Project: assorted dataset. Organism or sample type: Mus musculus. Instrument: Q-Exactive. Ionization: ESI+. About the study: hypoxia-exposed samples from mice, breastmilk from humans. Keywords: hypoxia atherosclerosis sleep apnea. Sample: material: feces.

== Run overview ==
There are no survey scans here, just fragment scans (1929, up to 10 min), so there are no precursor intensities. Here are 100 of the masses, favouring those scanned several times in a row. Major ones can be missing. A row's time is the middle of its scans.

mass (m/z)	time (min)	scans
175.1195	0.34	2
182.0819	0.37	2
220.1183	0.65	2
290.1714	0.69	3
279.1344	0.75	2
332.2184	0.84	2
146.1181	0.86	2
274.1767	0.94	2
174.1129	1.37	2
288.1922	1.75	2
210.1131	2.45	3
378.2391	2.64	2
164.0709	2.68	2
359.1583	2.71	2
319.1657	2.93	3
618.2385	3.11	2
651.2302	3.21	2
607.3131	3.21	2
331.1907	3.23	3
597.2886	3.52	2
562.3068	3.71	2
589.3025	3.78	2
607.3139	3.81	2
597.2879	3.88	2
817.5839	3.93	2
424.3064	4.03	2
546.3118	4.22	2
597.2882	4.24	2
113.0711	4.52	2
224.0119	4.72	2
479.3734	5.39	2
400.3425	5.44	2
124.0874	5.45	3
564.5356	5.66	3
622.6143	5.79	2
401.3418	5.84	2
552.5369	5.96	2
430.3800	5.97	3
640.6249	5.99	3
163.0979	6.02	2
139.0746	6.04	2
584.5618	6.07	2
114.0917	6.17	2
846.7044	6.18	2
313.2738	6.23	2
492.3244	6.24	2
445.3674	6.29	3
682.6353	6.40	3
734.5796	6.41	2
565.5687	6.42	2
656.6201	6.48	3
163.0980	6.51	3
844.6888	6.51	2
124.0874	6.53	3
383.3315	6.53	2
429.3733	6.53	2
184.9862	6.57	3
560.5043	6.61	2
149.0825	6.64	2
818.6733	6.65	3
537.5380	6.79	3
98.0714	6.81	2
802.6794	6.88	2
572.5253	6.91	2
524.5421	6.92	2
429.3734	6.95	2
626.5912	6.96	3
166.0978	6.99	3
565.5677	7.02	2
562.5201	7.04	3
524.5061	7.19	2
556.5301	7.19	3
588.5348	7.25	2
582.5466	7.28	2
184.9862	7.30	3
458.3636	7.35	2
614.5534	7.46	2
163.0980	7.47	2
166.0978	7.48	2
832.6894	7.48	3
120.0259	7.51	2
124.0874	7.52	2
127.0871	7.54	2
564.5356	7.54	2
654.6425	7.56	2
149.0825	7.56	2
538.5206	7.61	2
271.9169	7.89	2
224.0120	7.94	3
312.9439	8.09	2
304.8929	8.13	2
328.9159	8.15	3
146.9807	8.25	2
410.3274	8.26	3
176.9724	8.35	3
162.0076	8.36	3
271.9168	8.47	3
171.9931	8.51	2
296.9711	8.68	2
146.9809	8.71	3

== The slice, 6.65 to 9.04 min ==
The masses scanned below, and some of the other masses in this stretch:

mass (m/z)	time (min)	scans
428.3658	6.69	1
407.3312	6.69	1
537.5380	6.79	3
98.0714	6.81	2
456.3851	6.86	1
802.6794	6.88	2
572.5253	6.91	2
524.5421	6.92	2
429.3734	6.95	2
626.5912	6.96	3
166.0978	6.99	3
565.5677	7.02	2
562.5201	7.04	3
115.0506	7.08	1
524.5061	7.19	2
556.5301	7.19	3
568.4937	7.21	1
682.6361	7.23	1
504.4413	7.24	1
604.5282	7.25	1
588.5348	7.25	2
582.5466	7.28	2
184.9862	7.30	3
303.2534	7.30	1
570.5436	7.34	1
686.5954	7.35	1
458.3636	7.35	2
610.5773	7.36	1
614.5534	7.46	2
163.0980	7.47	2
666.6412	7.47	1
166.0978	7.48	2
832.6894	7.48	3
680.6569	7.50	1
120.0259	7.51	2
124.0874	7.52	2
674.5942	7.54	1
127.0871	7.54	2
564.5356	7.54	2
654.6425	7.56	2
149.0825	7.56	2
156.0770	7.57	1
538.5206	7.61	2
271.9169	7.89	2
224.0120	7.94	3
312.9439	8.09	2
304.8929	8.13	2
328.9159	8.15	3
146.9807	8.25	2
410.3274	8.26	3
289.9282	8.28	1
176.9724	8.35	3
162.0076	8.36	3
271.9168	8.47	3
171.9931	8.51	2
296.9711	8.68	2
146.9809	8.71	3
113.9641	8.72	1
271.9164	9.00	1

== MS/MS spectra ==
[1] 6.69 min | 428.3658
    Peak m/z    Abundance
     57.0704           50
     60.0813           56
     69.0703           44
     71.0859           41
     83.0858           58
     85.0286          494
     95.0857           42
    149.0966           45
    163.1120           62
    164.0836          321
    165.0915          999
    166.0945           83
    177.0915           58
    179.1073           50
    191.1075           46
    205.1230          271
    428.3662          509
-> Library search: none. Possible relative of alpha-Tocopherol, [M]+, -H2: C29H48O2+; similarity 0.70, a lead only. Tentative formulas, best first: C25H51NO2P+, score 0.21. By mass alone: 163.1120 C11H15O+, 85.0286 C4H5O2+, 83.0858 C6H11+, 60.0813 C3H10N+, 57.0704 C4H9+.

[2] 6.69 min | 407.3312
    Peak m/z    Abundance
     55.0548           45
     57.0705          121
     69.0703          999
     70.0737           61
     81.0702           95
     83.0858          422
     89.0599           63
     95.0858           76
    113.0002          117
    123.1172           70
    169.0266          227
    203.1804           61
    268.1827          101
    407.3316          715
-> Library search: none. Tentative formulas, best first: C29H43O+, score 0.69. If C29H43O+: peaks explained: 203.1804 C15H23+, 123.1172 C9H15+, 95.0858 C7H11+, 83.0858 C6H11+, 81.0702 C6H9+, 69.0703 C5H9+, 57.0705 C4H9+, 55.0548 C4H7+.

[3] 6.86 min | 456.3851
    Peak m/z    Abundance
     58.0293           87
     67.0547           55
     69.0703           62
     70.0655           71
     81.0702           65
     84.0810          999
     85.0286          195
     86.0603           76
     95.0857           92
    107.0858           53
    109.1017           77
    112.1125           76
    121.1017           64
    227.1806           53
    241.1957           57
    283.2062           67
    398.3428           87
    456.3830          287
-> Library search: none. Tentative formulas, best first: C30H50NO2+, score 0.78. Top candidate: [M+H]+ of C30H49NO2. If C30H50NO2+: assigned product ions: 398.3428 C27H44NO+, 283.2062 C20H27O+, 241.1957 C18H25+, 227.1806 C17H23+, 121.1017 C9H13+, 112.1125 C7H14N+, 109.1017 C8H13+, 107.0858 C8H11+, 95.0857 C7H11+, 86.0603 C4H8NO+, 85.0286 C4H5O2+, 84.0810 C5H10N+, 81.0702 C6H9+, 70.0655 C4H8N+, 69.0703 C5H9+, 67.0547 C5H7+, 58.0293 C2H4NO+.

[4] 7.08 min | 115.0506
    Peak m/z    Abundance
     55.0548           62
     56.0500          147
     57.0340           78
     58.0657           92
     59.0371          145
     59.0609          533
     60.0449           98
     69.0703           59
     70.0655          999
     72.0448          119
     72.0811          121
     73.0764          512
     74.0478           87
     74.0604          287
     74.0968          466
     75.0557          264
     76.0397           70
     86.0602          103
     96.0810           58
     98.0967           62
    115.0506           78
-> Ion formula probably C4H7N2O2+. The call may need more than this one scan.

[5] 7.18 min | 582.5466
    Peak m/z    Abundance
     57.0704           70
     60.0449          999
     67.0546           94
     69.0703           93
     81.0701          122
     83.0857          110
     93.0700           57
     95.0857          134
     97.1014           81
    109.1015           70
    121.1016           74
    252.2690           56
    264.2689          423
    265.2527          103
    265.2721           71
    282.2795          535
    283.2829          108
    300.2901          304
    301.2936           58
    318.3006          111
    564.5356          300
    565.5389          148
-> Tentatively the lipid Cer 36:1;O3 (C36H71NO4, [M+H]+). (p = 0.63).
Peak formulas, by exact mass: 564.5356 = C36H70NO3+; 318.3006 = C18H40NO3+; 300.2901 = C18H38NO2+; 282.2795 = C18H36NO+; 265.2527 = C18H33O+; 264.2689 = C18H34N+; 252.2690 = C17H34N+; 121.1016 = C9H13+; 109.1015 = C8H13+; 97.1014 = C7H13+; 95.0857 = C7H11+; 93.0700 = C7H9+; 83.0857 = C6H11+; 81.0701 = C6H9+; 69.0703 = C5H9+; 67.0546 = C5H7+; 60.0449 = C2H6NO+; 57.0704 = C4H9+

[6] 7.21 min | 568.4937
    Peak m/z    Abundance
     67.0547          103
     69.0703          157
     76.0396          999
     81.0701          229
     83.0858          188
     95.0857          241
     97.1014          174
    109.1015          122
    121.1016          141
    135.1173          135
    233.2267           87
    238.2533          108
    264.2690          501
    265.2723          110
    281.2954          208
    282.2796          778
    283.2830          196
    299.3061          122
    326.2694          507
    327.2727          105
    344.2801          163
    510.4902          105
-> C34H66NO5+; most likely C34H65NO5 as [M+H]+. No structure assigned. (p = 0.90). Class: Carboxylic acids and derivatives.
Structure candidates for C34H65NO5 [M+H]+, most likely first: CC(C)CCCCCCCCCCCC(=O)OC(CCCCCCCCCCCC(C)C)CC(=O)NCC(=O)O: 0.48; something else: 0.52
Peak formulas, by exact mass: 510.4902 = C32H64NO3+; 344.2801 = C19H38NO4+; 326.2694 = C19H36NO3+; 282.2796 = C18H36NO+; 264.2690 = C18H34N+; 238.2533 = C16H32N+; 233.2267 = C17H29+; 135.1173 = C10H15+; 121.1016 = C9H13+; 109.1015 = C8H13+; 97.1014 = C7H13+; 95.0857 = C7H11+; 83.0858 = C6H11+; 81.0701 = C6H9+; 76.0396 = C2H6NO2+; 69.0703 = C5H9+; 67.0547 = C5H7+

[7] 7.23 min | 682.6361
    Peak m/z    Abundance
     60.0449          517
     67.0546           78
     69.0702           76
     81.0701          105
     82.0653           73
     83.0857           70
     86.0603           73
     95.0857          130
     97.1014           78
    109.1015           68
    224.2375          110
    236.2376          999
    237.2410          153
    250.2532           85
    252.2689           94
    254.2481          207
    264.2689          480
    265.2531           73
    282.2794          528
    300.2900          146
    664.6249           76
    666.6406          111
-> Ion formula probably C42H84NO5+. (p = 0.66).
Peak formulas, by exact mass: 664.6249 = C42H82NO4+; 300.2900 = C18H38NO2+; 282.2794 = C18H36NO+; 265.2531 = C18H33O+; 264.2689 = C18H34N+; 254.2481 = C16H32NO+; 252.2689 = C17H34N+; 250.2532 = C17H32N+; 236.2376 = C16H30N+; 224.2375 = C15H30N+; 109.1015 = C8H13+; 97.1014 = C7H13+; 95.0857 = C7H11+; 86.0603 = C4H8NO+; 83.0857 = C6H11+; 82.0653 = C5H8N+; 81.0701 = C6H9+; 69.0702 = C5H9+; 67.0546 = C5H7+; 60.0449 = C2H6NO+

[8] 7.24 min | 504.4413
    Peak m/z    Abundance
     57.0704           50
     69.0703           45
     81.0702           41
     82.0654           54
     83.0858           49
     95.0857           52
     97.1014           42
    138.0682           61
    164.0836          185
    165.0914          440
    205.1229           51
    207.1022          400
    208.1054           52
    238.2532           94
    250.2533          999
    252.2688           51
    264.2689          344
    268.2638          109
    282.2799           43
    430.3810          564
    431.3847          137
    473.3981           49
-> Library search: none. Tentative formulas, best first: C32H58NO3+, score 0.87. If C32H58NO3+: peaks explained: 282.2799 C18H36NO+, 268.2638 C17H34NO+, 264.2689 C18H34N+, 252.2688 C17H34N+, 250.2533 C17H32N+, 238.2532 C16H32N+, 207.1022 C12H15O3+, 205.1229 C13H17O2+, 165.0914 C10H13O2+, 97.1014 C7H13+, 95.0857 C7H11+, 83.0858 C6H11+, 81.0702 C6H9+, 69.0703 C5H9+, 57.0704 C4H9+.

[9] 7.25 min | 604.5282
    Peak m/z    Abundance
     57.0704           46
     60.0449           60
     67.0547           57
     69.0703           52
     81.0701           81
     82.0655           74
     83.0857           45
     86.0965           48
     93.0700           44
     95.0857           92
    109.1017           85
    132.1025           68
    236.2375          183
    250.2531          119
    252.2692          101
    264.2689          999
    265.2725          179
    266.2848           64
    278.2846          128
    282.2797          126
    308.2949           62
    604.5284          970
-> Appears at about the same time as scan 5, and the two masses fit one molecule, C36H71NO4, as [M+H]+ there and [M+Na]+ here. Going by this scan only: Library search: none. Formula: undetermined. By mass alone: 132.1025 C6H14NO2+, 109.1017 C8H13+, 95.0857 C7H11+, 82.0655 C5H8N+, 81.0701 C6H9+, 69.0703 C5H9+, 67.0547 C5H7+, 60.0449 C2H6NO+.

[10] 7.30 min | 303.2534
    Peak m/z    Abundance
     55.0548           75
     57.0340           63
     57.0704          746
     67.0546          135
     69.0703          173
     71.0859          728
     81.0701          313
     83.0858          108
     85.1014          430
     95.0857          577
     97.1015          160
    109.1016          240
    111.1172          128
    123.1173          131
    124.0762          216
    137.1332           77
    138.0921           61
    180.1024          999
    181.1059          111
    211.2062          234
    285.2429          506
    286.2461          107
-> Tentatively the lipid MG 14:0 (C17H34O4, [M+H]+). (p = 0.51).
Peak formulas, by exact mass: 285.2429 = C17H33O3+; 211.2062 = C14H27O+; 137.1332 = C10H17+; 123.1173 = C9H15+; 111.1172 = C8H15+; 109.1016 = C8H13+; 97.1015 = C7H13+; 95.0857 = C7H11+; 85.1014 = C6H13+; 83.0858 = C6H11+; 81.0701 = C6H9+; 71.0859 = C5H11+; 69.0703 = C5H9+; 67.0546 = C5H7+; 57.0704 = C4H9+; 57.0340 = C3H5O+; 55.0548 = C4H7+

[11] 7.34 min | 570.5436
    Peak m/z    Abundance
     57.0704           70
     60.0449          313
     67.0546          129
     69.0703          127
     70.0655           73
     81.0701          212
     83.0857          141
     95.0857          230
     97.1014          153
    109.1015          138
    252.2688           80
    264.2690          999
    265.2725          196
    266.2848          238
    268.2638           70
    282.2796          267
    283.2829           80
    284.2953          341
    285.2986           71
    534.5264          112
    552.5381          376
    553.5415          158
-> C35H72NO4+; most likely C35H71NO4 as [M+H]+. No structure assigned. This scan alone may not settle the call. (p = 0.76).
Peak formulas, by exact mass: 552.5381 = C35H70NO3+; 534.5264 = C35H68NO2+; 284.2953 = C18H38NO+; 282.2796 = C18H36NO+; 268.2638 = C17H34NO+; 266.2848 = C18H36N+; 264.2690 = C18H34N+; 252.2688 = C17H34N+; 109.1015 = C8H13+; 97.1014 = C7H13+; 95.0857 = C7H11+; 83.0857 = C6H11+; 81.0701 = C6H9+; 70.0655 = C4H8N+; 69.0703 = C5H9+; 67.0546 = C5H7+; 60.0449 = C2H6NO+; 57.0704 = C4H9+

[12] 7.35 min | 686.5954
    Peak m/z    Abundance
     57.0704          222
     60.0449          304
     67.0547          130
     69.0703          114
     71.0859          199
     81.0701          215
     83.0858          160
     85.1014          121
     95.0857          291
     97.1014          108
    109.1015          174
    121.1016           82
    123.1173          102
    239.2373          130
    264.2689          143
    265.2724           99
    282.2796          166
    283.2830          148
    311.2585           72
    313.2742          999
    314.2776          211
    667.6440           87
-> Ion formula probably C40H80NO7+. (p = 0.85).
Peak formulas, by exact mass: 313.2742 = C19H37O3+; 311.2585 = C19H35O3+; 282.2796 = C18H36NO+; 264.2689 = C18H34N+; 239.2373 = C16H31O+; 123.1173 = C9H15+; 121.1016 = C9H13+; 109.1015 = C8H13+; 97.1014 = C7H13+; 95.0857 = C7H11+; 85.1014 = C6H13+; 83.0858 = C6H11+; 81.0701 = C6H9+; 71.0859 = C5H11+; 69.0703 = C5H9+; 67.0547 = C5H7+; 57.0704 = C4H9+

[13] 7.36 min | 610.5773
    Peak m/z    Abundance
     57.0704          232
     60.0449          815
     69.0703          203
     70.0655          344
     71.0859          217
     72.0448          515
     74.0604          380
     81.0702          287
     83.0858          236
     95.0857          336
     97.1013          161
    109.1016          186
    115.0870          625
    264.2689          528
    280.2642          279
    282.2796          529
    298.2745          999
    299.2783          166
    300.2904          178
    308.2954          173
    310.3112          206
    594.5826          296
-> Tentatively the lipid Cer 38:1;O3 (C38H75NO4, [M+H]+). (p = 0.69).
Peak formulas, by exact mass: 310.3112 = C20H40NO+; 308.2954 = C20H38NO+; 300.2904 = C18H38NO2+; 298.2745 = C18H36NO2+; 282.2796 = C18H36NO+; 280.2642 = C18H34NO+; 264.2689 = C18H34N+; 109.1016 = C8H13+; 97.1013 = C7H13+; 95.0857 = C7H11+; 83.0858 = C6H11+; 81.0702 = C6H9+; 74.0604 = C3H8NO+; 72.0448 = C3H6NO+; 71.0859 = C5H11+; 70.0655 = C4H8N+; 69.0703 = C5H9+; 60.0449 = C2H6NO+; 57.0704 = C4H9+

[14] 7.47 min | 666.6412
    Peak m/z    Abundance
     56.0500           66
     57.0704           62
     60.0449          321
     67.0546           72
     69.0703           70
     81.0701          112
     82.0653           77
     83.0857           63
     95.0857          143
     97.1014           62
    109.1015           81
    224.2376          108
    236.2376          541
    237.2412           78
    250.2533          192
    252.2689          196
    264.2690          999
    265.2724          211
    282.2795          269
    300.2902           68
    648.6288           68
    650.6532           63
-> C42H84NO4+; most likely C42H83NO4 as [M+H]+. No structure assigned. (p = 0.99).
Peak formulas, by exact mass: 648.6288 = C42H82NO3+; 300.2902 = C18H38NO2+; 282.2795 = C18H36NO+; 264.2690 = C18H34N+; 252.2689 = C17H34N+; 250.2533 = C17H32N+; 236.2376 = C16H30N+; 224.2376 = C15H30N+; 109.1015 = C8H13+; 97.1014 = C7H13+; 95.0857 = C7H11+; 83.0857 = C6H11+; 82.0653 = C5H8N+; 81.0701 = C6H9+; 69.0703 = C5H9+; 67.0546 = C5H7+; 60.0449 = C2H6NO+; 57.0704 = C4H9+; 56.0500 = C3H6N+

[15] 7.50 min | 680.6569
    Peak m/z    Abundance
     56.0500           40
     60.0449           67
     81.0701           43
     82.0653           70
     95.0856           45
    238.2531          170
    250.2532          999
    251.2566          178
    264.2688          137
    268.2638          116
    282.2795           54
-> C43H86NO4+; most likely C43H85NO4 as [M+H]+. No structure assigned. (p = 0.80).
Peak formulas, by exact mass: 282.2795 = C18H36NO+; 268.2638 = C17H34NO+; 264.2688 = C18H34N+; 250.2532 = C17H32N+; 238.2531 = C16H32N+; 95.0856 = C7H11+; 82.0653 = C5H8N+; 81.0701 = C6H9+; 60.0449 = C2H6NO+; 56.0500 = C3H6N+

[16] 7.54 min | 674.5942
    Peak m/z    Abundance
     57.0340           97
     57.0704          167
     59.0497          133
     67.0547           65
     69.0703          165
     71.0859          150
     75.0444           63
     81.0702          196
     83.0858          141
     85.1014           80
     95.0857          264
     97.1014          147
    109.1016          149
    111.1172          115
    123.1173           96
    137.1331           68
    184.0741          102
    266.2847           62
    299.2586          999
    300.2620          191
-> Ion formula probably C39H80NO7+. (p = 0.76).
Peak formulas, by exact mass: 299.2586 = C18H35O3+; 266.2847 = C18H36N+; 137.1331 = C10H17+; 123.1173 = C9H15+; 111.1172 = C8H15+; 109.1016 = C8H13+; 97.1014 = C7H13+; 95.0857 = C7H11+; 85.1014 = C6H13+; 83.0858 = C6H11+; 81.0702 = C6H9+; 75.0444 = C3H7O2+; 71.0859 = C5H11+; 69.0703 = C5H9+; 67.0547 = C5H7+; 59.0497 = C3H7O+; 57.0704 = C4H9+; 57.0340 = C3H5O+

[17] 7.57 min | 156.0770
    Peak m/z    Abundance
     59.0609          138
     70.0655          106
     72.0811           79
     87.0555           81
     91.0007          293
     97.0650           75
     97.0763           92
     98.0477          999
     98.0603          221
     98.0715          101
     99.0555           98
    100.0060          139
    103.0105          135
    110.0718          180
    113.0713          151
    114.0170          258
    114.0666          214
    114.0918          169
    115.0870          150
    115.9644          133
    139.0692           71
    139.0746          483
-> C6H10N3O2+; most likely C6H9N3O2 as [M+H]+. No structure assigned. (p = 0.71).
Peak formulas, by exact mass: 139.0746 = C6H9N3O+•; 114.0666 = C4H8N3O+; 113.0713 = C5H9N2O+; 110.0718 = C5H8N3+; 99.0555 = C4H7N2O+; 98.0715 = C4H8N3+; 98.0603 = C5H8NO+; 97.0763 = C5H9N2+; 87.0555 = C3H7N2O+; 72.0811 = C4H10N+; 70.0655 = C4H8N+; 59.0609 = C2H7N2+

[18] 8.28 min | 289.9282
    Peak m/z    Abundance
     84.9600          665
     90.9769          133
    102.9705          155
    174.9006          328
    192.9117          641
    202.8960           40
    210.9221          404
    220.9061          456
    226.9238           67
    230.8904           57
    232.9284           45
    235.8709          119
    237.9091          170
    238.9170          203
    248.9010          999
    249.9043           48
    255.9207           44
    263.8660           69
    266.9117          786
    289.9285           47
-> Likely inorganic or metal-containing ion. (p = 0.80)

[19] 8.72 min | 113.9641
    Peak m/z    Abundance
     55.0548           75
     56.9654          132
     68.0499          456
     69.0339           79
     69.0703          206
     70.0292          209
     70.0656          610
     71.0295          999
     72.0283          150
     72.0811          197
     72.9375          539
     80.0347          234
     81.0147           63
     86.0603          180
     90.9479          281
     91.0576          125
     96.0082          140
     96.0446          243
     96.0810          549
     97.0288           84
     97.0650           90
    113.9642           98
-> Reads as iron adduct ion (FeC2H4NO+). This scan alone may not settle the call. (p = 0.95)

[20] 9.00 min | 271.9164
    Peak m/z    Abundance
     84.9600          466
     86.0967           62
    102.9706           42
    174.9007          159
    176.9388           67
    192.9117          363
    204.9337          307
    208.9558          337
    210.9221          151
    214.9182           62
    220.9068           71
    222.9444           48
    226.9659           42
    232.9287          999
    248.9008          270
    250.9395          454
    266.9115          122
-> Likely inorganic or metal-containing ion. (p = 0.80)

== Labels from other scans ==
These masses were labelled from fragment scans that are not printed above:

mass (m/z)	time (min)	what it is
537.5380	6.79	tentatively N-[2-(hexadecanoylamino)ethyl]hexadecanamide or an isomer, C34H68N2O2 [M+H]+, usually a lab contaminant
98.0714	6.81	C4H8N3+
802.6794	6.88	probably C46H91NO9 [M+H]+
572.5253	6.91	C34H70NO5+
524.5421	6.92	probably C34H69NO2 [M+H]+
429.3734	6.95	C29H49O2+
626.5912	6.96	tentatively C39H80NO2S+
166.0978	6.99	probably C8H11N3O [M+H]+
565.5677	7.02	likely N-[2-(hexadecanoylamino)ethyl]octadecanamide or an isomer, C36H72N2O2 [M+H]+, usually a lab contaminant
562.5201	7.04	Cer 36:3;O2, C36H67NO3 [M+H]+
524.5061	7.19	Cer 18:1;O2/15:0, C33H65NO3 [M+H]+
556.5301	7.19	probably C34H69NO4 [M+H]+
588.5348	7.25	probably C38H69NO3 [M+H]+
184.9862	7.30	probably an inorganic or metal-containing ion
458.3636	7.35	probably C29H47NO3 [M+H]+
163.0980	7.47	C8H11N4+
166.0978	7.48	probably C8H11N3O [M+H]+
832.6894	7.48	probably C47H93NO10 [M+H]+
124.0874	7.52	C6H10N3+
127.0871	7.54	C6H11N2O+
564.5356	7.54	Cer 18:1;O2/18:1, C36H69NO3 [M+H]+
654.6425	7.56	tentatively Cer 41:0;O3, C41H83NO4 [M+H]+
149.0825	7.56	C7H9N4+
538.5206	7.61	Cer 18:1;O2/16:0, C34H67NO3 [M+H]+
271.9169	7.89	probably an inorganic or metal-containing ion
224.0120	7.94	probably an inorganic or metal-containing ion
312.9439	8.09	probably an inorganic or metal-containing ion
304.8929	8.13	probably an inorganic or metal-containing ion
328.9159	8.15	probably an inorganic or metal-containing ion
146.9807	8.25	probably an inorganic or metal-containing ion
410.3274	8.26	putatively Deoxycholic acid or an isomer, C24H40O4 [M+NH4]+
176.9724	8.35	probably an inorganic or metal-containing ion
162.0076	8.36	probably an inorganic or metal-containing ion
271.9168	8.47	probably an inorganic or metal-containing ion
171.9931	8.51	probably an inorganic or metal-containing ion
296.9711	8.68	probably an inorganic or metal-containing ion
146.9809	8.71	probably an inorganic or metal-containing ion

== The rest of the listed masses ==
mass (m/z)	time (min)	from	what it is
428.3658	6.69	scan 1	unknown
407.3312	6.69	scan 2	unknown
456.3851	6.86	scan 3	unknown
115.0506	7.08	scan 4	tentatively C4H7N2O2+
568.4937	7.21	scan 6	probably C34H65NO5 [M+H]+
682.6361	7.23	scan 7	tentatively C42H84NO5+
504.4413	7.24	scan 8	unknown
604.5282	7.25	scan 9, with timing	probably [M+Na]+ of the molecule that gives 582.5466 (tentatively Cer 36:1;O3)
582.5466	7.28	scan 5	tentatively Cer 36:1;O3, C36H71NO4 [M+H]+
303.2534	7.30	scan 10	tentatively MG 14:0, C17H34O4 [M+H]+
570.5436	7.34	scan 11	probably C35H71NO4 [M+H]+
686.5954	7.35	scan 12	tentatively C40H80NO7+
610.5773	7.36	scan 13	tentatively Cer 38:1;O3, C38H75NO4 [M+H]+
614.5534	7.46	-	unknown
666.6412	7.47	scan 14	probably C42H83NO4 [M+H]+
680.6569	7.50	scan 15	probably C43H85NO4 [M+H]+
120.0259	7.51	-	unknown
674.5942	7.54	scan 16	tentatively C39H80NO7+
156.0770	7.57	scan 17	probably C6H9N3O2 [M+H]+
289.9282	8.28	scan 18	probably an inorganic or metal-containing ion
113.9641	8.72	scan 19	probably an iron adduct ion
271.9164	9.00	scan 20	probably an inorganic or metal-containing ion

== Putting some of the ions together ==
- At 7.28 min, 2 masses probably come from one molecule, tentatively Cer 36:1;O3 (C36H71NO4): 582.5466 [M+H]+ and 604.5282 [M+Na]+.